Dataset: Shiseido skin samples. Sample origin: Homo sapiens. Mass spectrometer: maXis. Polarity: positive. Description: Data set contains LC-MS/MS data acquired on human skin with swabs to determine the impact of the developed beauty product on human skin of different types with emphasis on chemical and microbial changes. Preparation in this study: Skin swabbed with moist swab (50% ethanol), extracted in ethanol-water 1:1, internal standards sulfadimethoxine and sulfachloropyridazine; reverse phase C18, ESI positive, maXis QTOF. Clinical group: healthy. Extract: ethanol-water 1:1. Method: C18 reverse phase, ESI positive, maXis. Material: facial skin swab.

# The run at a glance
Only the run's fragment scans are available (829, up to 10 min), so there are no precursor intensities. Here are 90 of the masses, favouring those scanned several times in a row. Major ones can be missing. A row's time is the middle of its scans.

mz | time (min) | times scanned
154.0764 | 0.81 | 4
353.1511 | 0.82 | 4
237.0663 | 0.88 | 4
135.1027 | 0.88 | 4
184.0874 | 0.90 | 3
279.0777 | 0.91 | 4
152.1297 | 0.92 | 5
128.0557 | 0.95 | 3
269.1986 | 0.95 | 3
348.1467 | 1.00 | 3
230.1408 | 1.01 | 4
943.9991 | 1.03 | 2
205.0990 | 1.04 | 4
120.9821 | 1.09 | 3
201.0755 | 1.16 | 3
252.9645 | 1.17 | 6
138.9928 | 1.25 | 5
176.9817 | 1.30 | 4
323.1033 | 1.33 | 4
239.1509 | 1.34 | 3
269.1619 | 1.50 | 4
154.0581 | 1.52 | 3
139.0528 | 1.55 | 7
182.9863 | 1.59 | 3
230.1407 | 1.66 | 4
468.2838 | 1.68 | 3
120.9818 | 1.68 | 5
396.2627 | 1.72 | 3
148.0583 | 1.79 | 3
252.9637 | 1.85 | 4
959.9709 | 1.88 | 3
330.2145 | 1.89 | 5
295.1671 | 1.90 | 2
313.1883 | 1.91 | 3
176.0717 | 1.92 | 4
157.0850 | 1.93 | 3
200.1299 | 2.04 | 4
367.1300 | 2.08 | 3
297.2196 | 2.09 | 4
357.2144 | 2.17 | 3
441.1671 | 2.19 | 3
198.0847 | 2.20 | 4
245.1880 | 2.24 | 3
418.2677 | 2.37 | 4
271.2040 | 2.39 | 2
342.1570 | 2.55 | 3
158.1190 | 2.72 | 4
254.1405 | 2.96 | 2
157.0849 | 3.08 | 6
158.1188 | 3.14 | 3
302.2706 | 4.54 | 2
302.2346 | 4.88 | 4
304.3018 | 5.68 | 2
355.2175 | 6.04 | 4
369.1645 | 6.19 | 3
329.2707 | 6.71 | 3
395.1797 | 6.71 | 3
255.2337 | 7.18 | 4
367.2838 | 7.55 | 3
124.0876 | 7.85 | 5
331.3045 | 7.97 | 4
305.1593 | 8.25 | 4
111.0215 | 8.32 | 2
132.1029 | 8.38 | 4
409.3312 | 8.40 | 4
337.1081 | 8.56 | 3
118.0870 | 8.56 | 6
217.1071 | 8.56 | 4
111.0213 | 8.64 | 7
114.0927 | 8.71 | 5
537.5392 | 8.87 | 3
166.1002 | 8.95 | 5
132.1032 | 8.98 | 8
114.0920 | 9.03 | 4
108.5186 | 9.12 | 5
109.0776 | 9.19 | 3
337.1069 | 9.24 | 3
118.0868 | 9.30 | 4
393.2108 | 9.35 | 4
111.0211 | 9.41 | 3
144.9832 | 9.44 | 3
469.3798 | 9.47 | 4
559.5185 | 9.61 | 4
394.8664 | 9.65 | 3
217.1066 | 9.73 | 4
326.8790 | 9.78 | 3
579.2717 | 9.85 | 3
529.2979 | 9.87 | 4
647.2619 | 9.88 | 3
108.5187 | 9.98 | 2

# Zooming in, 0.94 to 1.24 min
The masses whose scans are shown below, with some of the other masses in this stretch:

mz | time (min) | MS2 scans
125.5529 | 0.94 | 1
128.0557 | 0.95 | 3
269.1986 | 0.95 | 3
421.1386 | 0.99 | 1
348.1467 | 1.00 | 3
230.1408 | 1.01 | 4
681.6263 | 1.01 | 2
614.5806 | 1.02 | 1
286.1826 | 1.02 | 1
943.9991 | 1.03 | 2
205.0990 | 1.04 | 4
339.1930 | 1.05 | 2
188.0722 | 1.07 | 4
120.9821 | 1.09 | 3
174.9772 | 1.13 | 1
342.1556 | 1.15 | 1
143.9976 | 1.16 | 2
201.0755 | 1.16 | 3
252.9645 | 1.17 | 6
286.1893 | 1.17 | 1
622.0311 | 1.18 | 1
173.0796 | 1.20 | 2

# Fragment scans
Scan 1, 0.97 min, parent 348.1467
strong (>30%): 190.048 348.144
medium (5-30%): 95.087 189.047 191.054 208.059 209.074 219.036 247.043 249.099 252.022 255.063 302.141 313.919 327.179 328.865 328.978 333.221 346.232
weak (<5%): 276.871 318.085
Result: Mass differences fit CH2O2 to 302.141. Fragments with one fitting formula: 95.087 C7H11+. Formula: undetermined. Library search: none.

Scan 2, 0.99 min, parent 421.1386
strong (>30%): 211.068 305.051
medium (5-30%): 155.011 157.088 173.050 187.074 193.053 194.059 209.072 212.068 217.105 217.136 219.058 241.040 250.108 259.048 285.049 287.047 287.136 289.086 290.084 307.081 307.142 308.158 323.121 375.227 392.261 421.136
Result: Ranked ion formulas (unconfirmed): C16H26N2O9P+ 0.09. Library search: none.

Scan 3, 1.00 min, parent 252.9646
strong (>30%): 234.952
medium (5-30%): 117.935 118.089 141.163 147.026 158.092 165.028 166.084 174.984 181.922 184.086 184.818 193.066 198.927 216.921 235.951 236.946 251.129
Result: Reads as inorganic or metal-containing ion. This scan alone may not settle the call.

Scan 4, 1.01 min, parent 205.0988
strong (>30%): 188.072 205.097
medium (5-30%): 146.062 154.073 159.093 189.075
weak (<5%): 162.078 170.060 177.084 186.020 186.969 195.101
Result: Likely Tryptophan, NC(Cc1c[nH]c2ccccc12)C(=O)O (C11H12N2O2, [M+H]+). Class: Indoles and derivatives.
Peak assignments: 159.093 = C10H11N2+ tryptophan immonium; 170.060 = C11H8NO+ (loss of H2O + NH3); 188.072 = C11H10NO2+ (loss of NH3); 205.097 = precursor
Candidates for C11H12N2O2 [M+H]+, with the chance of each: Tryptophan, NC(Cc1c[nH]c2ccccc12)C(=O)O 81%; not listed 19%

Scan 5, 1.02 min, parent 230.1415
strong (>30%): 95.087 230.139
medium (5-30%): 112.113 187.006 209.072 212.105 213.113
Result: Mass differences fit NH3 to 213.113. Fragments with one fitting formula: 112.113 C7H14N+, 95.087 C7H11+. Ranked ion formulas (unconfirmed): C11H20NO4+ 0.47. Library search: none.

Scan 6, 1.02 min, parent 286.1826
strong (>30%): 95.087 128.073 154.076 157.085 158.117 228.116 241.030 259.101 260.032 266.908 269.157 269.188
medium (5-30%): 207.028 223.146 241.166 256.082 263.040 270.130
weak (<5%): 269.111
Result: Best ion formula, uncertain: C11H28NO7+. This scan alone may not settle the call. Some main peaks are unassigned, so the spectrum may be mixed.

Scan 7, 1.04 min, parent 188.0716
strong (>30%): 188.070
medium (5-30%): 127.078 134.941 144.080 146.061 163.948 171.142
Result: Elutes with scan 4, and together they fit one molecule, C11H12N2O2, as [M+H]+ there and [M+H-NH3]+ here. So this ion is probably C11H10NO2+.
Peak assignments: 144.080 = C10H10N+ (loss of CO2); 146.061 = C9H8NO+ (loss of C2H2O); 188.070 = precursor

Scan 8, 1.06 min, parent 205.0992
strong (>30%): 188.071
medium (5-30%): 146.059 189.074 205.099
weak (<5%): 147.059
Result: Likely Tryptophan, NC(Cc1c[nH]c2ccccc12)C(=O)O (C11H12N2O2, [M+H]+).
Peak assignments: 146.059 = C9H8NO+ (loss of C2H5NO); 188.071 = C11H10NO2+ (loss of NH3); 205.099 = precursor
Candidates for C11H12N2O2 [M+H]+, with the chance of each: Tryptophan, NC(Cc1c[nH]c2ccccc12)C(=O)O 77%; not listed 23%

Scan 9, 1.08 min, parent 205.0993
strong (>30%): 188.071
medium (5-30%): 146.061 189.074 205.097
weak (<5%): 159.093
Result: Likely Tryptophan, NC(Cc1c[nH]c2ccccc12)C(=O)O (C11H12N2O2, [M+H]+). Class: Indoles and derivatives.
Peak assignments: 146.061 = C9H8NO+ (loss of C2H5NO); 188.071 = C11H10NO2+ (loss of NH3); 205.097 = precursor
Candidates for C11H12N2O2 [M+H]+, with the chance of each: Tryptophan, NC(Cc1c[nH]c2ccccc12)C(=O)O 82%; not listed 18%

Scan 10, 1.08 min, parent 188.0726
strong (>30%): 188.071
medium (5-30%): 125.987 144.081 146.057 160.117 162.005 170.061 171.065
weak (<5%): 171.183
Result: Appears at about the same time as scan 4, and the two masses fit one molecule, C11H12N2O2, as [M+H]+ there and [M+H-NH3]+ here. The ion is then C11H10NO2+.

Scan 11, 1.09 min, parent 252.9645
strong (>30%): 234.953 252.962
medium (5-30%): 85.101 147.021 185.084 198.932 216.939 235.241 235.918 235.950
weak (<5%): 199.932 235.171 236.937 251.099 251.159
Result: Reads as inorganic or metal-containing ion.

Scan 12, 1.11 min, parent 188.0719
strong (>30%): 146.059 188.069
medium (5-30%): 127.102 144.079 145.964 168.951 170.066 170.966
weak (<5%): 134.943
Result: Elutes with scan 4, and the two masses fit one molecule, C11H12N2O2, as [M+H]+ there and [M+H-NH3]+ here. The ion is then C11H10NO2+.

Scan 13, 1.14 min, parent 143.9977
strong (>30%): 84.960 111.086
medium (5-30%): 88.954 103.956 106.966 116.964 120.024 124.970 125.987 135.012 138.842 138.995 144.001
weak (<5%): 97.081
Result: Reads as inorganic or metal-containing ion. This scan alone may not settle the call.

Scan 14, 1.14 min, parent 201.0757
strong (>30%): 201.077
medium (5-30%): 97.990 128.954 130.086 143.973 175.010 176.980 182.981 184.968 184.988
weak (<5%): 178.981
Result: Reads as inorganic or metal-containing ion. This scan alone may not settle the call.

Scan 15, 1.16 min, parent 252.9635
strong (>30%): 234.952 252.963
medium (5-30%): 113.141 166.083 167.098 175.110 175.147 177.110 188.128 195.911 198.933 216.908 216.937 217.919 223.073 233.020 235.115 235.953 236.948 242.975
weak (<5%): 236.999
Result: Reads as inorganic or metal-containing ion. This scan alone may not settle the call.

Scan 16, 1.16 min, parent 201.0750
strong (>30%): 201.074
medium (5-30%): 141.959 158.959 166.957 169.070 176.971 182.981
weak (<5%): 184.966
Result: Reads as inorganic or metal-containing ion. This scan alone may not settle the call.

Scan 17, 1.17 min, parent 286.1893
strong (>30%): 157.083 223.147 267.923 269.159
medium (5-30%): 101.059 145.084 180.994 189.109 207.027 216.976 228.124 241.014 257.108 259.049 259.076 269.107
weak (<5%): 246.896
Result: Best ion formula, uncertain: C11H28NO7+. This scan alone may not settle the call. Some main peaks are unassigned, so the spectrum may be mixed.

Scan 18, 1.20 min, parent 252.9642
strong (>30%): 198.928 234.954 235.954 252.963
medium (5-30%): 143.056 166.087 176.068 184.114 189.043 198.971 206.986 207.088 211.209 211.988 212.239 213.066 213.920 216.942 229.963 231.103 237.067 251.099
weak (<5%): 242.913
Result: Reads as inorganic or metal-containing ion. This scan alone may not settle the call.

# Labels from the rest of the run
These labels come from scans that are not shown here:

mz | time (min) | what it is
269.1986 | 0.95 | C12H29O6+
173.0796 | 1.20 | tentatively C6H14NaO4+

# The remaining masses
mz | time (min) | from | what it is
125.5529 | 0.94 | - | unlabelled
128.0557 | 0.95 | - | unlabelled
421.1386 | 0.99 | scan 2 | unlabelled
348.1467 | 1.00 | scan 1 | unlabelled
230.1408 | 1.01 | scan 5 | unlabelled
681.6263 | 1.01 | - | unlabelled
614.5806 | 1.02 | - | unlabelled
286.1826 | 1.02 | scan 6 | tentatively C11H28NO7+ (the spectrum may be mixed)
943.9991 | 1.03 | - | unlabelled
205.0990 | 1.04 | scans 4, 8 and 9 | likely Tryptophan, C11H12N2O2 [M+H]+
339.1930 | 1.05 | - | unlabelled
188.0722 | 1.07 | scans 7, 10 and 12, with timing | probably [M+H-NH3]+ of the molecule that gives 205.0990 (likely Tryptophan)
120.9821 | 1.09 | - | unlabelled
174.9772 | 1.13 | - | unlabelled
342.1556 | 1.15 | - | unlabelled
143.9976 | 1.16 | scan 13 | probably an inorganic or metal-containing ion
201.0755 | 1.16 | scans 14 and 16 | probably an inorganic or metal-containing ion
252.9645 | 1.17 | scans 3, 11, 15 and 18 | probably an inorganic or metal-containing ion
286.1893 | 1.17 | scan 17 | tentatively C11H28NO7+ (the spectrum may be mixed)
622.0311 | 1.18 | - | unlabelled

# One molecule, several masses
- At 1.04 min, 2 masses probably come from one molecule, likely Tryptophan (C11H12N2O2): 205.0990 [M+H]+ and 188.0722 [M+H-NH3]+.